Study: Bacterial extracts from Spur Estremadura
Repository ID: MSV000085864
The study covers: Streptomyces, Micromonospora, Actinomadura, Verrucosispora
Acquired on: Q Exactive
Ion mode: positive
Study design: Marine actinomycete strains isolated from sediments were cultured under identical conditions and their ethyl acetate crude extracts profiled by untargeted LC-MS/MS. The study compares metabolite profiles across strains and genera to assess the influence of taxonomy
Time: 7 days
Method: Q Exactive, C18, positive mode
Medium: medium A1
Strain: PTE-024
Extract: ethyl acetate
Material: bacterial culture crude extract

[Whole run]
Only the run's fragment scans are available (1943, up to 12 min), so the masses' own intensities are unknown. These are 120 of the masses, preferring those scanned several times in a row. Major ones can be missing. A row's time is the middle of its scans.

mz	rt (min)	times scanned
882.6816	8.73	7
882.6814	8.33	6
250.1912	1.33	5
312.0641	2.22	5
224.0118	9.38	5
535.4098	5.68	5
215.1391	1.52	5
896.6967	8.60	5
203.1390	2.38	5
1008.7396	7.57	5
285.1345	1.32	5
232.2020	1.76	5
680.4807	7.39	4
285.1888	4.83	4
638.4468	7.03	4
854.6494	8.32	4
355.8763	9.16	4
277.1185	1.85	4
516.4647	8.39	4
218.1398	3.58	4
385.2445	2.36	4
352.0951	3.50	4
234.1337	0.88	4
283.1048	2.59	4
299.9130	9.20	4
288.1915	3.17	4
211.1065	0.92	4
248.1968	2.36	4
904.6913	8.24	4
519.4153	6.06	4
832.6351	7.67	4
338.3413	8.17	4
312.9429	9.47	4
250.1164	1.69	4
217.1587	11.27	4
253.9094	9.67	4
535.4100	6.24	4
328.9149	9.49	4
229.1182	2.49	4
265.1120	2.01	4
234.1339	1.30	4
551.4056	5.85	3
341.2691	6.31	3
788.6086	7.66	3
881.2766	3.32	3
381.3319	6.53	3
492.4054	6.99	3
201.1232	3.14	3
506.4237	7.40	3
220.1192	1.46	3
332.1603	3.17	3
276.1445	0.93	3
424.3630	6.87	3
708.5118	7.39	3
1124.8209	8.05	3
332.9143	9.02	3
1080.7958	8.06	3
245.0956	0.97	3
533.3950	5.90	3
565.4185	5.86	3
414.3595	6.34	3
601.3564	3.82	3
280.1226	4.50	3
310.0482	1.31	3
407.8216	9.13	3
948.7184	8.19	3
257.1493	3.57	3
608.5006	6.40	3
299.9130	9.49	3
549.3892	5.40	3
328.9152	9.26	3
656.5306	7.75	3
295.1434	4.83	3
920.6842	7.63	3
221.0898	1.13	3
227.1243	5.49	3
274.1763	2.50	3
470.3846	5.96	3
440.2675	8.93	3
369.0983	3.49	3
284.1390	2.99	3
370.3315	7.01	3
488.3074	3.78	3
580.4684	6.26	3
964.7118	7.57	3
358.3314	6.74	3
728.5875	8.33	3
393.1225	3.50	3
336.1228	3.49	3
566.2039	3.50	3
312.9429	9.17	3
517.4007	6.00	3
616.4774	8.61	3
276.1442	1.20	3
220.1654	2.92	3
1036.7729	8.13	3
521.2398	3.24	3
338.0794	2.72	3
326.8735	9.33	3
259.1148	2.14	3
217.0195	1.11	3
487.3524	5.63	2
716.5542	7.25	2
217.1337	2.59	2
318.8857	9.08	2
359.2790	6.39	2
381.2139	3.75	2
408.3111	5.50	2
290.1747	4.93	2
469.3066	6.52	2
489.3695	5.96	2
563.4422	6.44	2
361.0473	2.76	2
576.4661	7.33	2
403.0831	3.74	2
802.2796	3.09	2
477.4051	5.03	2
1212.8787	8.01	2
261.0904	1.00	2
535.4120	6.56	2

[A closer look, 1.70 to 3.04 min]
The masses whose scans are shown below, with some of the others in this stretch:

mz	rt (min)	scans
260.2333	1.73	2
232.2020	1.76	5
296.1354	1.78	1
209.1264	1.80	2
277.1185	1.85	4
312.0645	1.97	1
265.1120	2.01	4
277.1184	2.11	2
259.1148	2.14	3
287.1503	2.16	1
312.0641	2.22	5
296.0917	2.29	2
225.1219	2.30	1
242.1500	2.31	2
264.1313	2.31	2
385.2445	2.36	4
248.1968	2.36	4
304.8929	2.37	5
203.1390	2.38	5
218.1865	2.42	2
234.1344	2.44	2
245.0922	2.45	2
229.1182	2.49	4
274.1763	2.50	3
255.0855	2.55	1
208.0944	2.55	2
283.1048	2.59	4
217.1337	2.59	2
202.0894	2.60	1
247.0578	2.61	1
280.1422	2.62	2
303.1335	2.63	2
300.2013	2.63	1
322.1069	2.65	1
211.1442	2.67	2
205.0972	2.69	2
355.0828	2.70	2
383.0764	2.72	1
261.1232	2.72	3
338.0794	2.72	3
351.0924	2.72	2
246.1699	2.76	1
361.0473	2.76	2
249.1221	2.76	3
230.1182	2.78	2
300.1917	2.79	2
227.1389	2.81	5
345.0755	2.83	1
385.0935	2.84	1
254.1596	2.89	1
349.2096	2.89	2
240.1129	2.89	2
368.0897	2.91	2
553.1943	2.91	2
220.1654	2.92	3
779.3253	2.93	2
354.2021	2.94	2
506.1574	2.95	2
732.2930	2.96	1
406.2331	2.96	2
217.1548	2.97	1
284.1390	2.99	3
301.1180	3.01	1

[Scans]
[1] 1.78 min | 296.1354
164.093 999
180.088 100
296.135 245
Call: Tentatively n6-ethyladenosine, CCNc1ncnc2c1ncn2C1OC(CO)C(O)C1O or a related isomer (C12H17N5O4, [M+H]+). (p = 0.58).
Assigned peaks: 296.135 C12H18N5O4+ precursor; 180.088 C7H10N5O+; 164.093 C7H10N5+

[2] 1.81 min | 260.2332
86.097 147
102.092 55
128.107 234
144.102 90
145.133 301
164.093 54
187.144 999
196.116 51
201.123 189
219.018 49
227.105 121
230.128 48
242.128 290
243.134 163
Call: Ranked ion formulas (unconfirmed): C13H30N3O2+, score 0.20. Small ions: 102.092 C5H12NO+, 86.097 C5H12N+.

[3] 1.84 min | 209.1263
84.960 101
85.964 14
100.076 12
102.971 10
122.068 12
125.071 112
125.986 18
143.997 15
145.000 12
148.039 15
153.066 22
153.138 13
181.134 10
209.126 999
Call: Tentative composition C9H18N2NaO2+.

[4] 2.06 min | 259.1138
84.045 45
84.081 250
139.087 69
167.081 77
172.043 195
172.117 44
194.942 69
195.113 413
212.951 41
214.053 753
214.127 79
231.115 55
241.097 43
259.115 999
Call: Small ions: 84.045 C4H6NO+.

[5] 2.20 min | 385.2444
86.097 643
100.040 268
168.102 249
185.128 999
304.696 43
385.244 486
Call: Tentative composition C18H33N4O5+. (p = 0.68).
Assigned peaks: 385.244 C18H33N4O5+ precursor; 185.128 C9H17N2O2+; 168.102 C9H14NO2+; 100.040 C4H6NO2+; 86.097 C5H12N+

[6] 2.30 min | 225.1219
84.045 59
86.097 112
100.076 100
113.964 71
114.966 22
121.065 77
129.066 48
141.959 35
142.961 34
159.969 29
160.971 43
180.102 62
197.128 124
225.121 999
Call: Ion formula C9H18N2NaO3+; adduct and structure open. Another ion of the same compound would help confirm this.

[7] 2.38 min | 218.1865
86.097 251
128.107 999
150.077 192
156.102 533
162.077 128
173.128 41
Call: Tentative composition C10H24N3O2+. (p = 0.73).
Assigned peaks: 173.128 C8H17N2O2+; 128.107 C7H14NO+; 86.097 C5H12N+

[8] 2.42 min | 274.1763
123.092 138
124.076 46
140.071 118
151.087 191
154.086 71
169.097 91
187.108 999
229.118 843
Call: Ranked ion formulas (unconfirmed): C12H24N3O4+, score 0.77. The first would be C12H23N3O4 as [M+H]+. Under C12H24N3O4+: assigned ions: 229.118 C10H17N2O4+, 187.108 C8H15N2O3+, 169.097 C8H13N2O2+, 154.086 C8H12NO2+, 140.071 C7H10NO2+, 124.076 C7H10NO+, 123.092 C7H11N2+. Precursor loses C2H7N to 229.118.

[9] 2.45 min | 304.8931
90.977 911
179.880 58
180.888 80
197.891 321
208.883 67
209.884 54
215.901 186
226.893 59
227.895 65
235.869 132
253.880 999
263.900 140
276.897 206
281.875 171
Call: Likely inorganic or metal-containing ion. (p = 0.80)

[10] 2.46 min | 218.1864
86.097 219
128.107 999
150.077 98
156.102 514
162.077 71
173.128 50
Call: Tentative composition C10H24N3O2+. (p = 0.73).
Assigned peaks: 173.128 C8H17N2O2+; 128.107 C7H14NO+; 86.097 C5H12N+

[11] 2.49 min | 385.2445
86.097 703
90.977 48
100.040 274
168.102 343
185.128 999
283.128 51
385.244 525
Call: Tentative composition C18H33N4O5+. (p = 0.68).
Assigned peaks: 385.244 C18H33N4O5+ precursor; 283.128 C13H19N2O5+; 185.128 C9H17N2O2+; 168.102 C9H14NO2+; 100.040 C4H6NO2+; 86.097 C5H12N+

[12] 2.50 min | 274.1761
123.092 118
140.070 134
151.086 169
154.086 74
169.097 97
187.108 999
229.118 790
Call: Ranked ion formulas (unconfirmed): C12H24N3O4+, score 0.77. The first would be C12H23N3O4 as [M+H]+. Under C12H24N3O4+: fragments: 229.118 C10H17N2O4+, 187.108 C8H15N2O3+, 169.097 C8H13N2O2+, 154.086 C8H12NO2+, 140.070 C7H10NO2+, 123.092 C7H11N2+. Precursor loses C2H7N to 229.118.

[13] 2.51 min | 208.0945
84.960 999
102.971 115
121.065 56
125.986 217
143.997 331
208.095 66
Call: Ion formula C9H15NNaO3+; adduct and structure open. Another ion of the same compound would help confirm this. Much of the strong signal is not assigned to this ion.

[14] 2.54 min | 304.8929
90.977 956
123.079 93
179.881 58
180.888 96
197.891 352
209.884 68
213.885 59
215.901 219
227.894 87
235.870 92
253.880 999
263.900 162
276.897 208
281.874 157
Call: Likely inorganic or metal-containing ion. (p = 0.80)

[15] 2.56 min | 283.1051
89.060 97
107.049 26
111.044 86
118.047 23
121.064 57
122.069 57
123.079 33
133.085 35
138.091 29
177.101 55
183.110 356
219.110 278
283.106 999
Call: Ion formula C14H16N2NaO3+; adduct and structure open. A better scan would help confirm this.

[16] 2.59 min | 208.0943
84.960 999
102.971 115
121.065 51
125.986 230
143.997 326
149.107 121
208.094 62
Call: Ion formula C9H15NNaO3+; adduct and structure open. Another ion of the same compound would help confirm this. Much of the strong signal is not assigned to this ion.

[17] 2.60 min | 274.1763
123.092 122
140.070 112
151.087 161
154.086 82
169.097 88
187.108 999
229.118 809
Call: Ranked ion formulas (unconfirmed): C12H24N3O4+, score 0.75. The first would be C12H23N3O4 as [M+H]+. Under C12H24N3O4+: assigned ions: 229.118 C10H17N2O4+, 187.108 C8H15N2O3+, 169.097 C8H13N2O2+, 154.086 C8H12NO2+, 140.070 C7H10NO2+, 123.092 C7H11N2+. Precursor loses C2H7N to 229.118.

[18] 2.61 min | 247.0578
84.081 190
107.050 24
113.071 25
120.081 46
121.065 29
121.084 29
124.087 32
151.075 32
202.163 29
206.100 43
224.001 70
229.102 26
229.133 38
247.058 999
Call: Small ions: 113.071 C5H9N2O+, 107.050 C7H7O+, 84.081 C5H10N+. Commonly read as 84.081 (lysine or pipecolate immonium), though other structures fit.

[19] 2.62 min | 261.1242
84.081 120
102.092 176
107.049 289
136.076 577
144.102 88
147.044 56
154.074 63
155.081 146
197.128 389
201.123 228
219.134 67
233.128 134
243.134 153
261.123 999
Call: [M+H]+ of C14H16N2O3: cyclo(tyrosyl-prolyl), O=C1NC(Cc2ccc(O)cc2)C(=O)N2CCCC12, or an isomer much like it. (p = 0.94).
Candidates for C14H16N2O3 [M+H]+, with the chance of each: cyclo(tyrosyl-prolyl), O=C1NC(Cc2ccc(O)cc2)C(=O)N2CCCC12 (49%); other (51%)
Assigned peaks: 261.123 C14H17N2O3+ precursor; 233.128 C13H17N2O2+; 155.081 C7H11N2O2+; 154.074 C7H10N2O2+•; 147.044 C9H7O2+; 136.076 C8H10NO+; 107.049 C7H7O+; 102.092 C5H12NO+; 84.081 C5H10N+

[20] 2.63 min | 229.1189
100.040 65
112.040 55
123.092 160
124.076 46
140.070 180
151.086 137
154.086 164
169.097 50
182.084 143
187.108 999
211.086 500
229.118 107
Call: Ion C10H17N2O4+, likely [M+H]+ of C10H16N2O4; structure open. (p = 0.91).
Candidates for C10H16N2O4 [M+H]+, with the chance of each: CC(=O)N(O)CCCCN1C(=O)CCC1=O (in silico) (19%); other (81%)
Assigned peaks: 229.118 C10H17N2O4+ precursor; 187.108 C8H15N2O3+; 169.097 C8H13N2O2+; 154.086 C8H12NO2+; 151.086 C8H11N2O+; 140.070 C7H10NO2+; 124.076 C7H10NO+; 123.092 C7H11N2+; 112.040 C5H6NO2+; 100.040 C4H6NO2+

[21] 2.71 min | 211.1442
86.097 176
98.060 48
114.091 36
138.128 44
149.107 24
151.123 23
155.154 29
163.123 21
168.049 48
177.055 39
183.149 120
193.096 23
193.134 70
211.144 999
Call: Ion C11H19N2O2+, likely [M+H]+ of C11H18N2O2; structure open. (p = 0.72).
Assigned peaks: 211.144 C11H19N2O2+ precursor; 193.134 C11H17N2O+; 183.149 C10H19N2O+; 163.123 C10H15N2+; 155.154 C9H19N2+; 151.123 C9H15N2+; 149.107 C9H13N2+; 138.128 C9H16N+; 114.091 C6H12NO+; 98.060 C5H8NO+; 86.097 C5H12N+

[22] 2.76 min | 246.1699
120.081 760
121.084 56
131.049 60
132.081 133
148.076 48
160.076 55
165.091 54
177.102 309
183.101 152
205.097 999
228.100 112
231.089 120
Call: Ion formula C12H24NO4+; adduct and structure open. A better scan would help confirm this.

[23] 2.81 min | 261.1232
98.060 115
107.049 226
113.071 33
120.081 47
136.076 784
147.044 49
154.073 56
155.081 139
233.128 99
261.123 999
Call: [M+H]+ of C14H16N2O3. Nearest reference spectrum cyclo(tyrosyl-prolyl), O=C1C(Cc2ccc(O)cc2)N=C(O)C2CCCN12; the fit is partial, so an isomer is as likely.
Assigned peaks: 261.123 C14H17N2O3+ precursor; 233.128 C13H17N2O2+; 155.081 C7H11N2O2+; 147.044 C9H7O2+; 136.076 C8H10NO+; 113.071 C5H9N2O+; 107.049 C7H7O+; 98.060 C5H8NO+

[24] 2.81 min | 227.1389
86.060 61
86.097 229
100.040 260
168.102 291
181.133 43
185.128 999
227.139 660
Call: Ion formula C11H19N2O3+; adduct and structure open. (p = 0.99).
Assigned peaks: 227.139 C11H19N2O3+ precursor; 185.128 C9H17N2O2+; 181.133 C10H17N2O+; 168.102 C9H14NO2+; 100.040 C4H6NO2+; 86.097 C5H12N+; 86.060 C4H8NO+

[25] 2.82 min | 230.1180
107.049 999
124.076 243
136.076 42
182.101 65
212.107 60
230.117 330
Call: Ion formula C14H16NO2+; adduct and structure open. (p = 1.00).
Assigned peaks: 230.117 C14H16NO2+ precursor; 212.107 C14H14NO+; 136.076 C8H10NO+; 124.076 C7H10NO+; 107.049 C7H7O+

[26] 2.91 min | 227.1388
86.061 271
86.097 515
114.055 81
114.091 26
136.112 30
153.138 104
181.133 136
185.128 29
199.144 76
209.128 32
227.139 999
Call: Ion formula C11H19N2O3+; adduct and structure open. (p = 1.00).
Assigned peaks: 227.139 C11H19N2O3+ precursor; 209.128 C11H17N2O2+; 199.144 C10H19N2O2+; 185.128 C9H17N2O2+; 181.133 C10H17N2O+; 153.138 C9H17N2+; 136.112 C9H14N+; 114.091 C6H12NO+; 114.055 C5H8NO2+; 86.097 C5H12N+; 86.061 C4H8NO+

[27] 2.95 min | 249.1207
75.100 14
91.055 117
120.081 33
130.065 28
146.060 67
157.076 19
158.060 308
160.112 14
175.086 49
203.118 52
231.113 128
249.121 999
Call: Ion C11H18N2NaO3+, likely [M+Na]+ of C11H18N2O3; structure open. Another ion of the same compound would help confirm this. (p = 0.91).
Assigned peaks: 249.121 C11H18N2NaO3+ precursor; 175.086 C10H11N2O+; 160.112 C11H14N+; 158.060 C10H8NO+; 157.076 C10H9N2+; 146.060 C9H8NO+; 130.065 C9H8N+; 120.081 C8H10N+; 91.055 C7H7+

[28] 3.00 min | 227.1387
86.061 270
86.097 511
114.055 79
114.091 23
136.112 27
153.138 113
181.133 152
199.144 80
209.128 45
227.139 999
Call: Ion formula C11H19N2O3+; adduct and structure open. (p = 1.00).
Assigned peaks: 227.139 C11H19N2O3+ precursor; 209.128 C11H17N2O2+; 199.144 C10H19N2O2+; 181.133 C10H17N2O+; 153.138 C9H17N2+; 136.112 C9H14N+; 114.091 C6H12NO+; 114.055 C5H8NO2+; 86.097 C5H12N+; 86.061 C4H8NO+

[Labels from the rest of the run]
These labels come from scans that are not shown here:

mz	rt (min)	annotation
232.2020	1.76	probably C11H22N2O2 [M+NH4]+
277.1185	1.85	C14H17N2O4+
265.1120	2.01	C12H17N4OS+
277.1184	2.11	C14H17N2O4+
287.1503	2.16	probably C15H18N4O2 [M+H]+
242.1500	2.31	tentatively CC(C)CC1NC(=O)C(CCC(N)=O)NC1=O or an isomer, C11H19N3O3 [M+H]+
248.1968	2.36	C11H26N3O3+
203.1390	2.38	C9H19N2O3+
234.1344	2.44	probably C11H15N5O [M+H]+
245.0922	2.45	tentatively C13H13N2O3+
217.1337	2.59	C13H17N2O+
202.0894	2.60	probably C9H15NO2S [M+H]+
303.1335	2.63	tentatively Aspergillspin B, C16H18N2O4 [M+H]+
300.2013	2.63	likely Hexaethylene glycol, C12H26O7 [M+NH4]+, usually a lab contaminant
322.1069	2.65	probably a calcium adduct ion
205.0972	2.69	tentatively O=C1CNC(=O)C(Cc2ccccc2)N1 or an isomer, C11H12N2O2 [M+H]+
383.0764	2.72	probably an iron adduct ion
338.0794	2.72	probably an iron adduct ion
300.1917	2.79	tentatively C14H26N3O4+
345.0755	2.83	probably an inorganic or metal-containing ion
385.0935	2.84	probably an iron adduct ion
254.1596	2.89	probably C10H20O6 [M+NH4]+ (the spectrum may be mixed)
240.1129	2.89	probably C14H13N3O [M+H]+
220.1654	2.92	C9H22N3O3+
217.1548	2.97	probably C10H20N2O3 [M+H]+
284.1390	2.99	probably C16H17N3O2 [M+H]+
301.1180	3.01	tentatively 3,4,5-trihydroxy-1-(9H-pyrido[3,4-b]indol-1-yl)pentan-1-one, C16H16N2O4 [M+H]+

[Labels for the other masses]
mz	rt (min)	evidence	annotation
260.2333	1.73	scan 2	not assigned
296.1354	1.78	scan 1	tentatively n6-ethyladenosine or an isomer, C12H17N5O4 [M+H]+
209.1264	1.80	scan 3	tentatively C9H18N2NaO2+
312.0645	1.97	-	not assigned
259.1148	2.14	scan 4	not assigned
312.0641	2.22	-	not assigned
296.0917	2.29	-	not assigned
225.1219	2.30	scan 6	probably C9H18N2NaO3+
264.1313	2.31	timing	probably [M+Na]+ of the molecule that gives 242.1500 (tentatively CC(C)CC1NC(=O)C(CCC(N)=O)NC1=O or an isomer)
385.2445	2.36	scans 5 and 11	tentatively C18H33N4O5+
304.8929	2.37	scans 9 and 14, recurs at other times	probably an inorganic or metal-containing ion (perhaps background, or a peak's tail)
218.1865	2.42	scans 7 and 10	tentatively C10H24N3O2+
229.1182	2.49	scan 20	probably C10H16N2O4 [M+H]+
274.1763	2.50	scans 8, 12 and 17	not assigned
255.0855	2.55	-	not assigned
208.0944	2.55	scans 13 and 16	probably C9H15NNaO3+ (the spectrum may be mixed)
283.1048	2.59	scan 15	probably C14H16N2NaO3+
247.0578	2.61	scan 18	not assigned
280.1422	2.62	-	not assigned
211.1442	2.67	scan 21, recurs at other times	probably C11H18N2O2 [M+H]+ (perhaps background, or a peak's tail)
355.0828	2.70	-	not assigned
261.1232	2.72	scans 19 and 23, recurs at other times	cyclo(tyrosyl-prolyl) or an isomer, C14H16N2O3 [M+H]+ (perhaps background, or a peak's tail)
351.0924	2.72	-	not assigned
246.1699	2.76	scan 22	probably C12H24NO4+
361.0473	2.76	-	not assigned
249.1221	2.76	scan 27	probably C11H18N2O3 [M+Na]+
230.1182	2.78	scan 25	C14H16NO2+
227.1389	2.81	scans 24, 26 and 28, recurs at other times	C11H19N2O3+ (perhaps background, or a peak's tail)
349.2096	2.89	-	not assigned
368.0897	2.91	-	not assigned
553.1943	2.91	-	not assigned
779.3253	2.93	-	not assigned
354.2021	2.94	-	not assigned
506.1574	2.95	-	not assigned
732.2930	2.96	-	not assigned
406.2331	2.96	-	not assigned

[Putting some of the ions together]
- At 2.31 min, 2 masses probably come from one molecule, tentatively CC(C)CC1NC(=O)C(CCC(N)=O)NC1=O or an isomer (C11H19N3O3): 242.1500 [M+H]+ and 264.1313 [M+Na]+.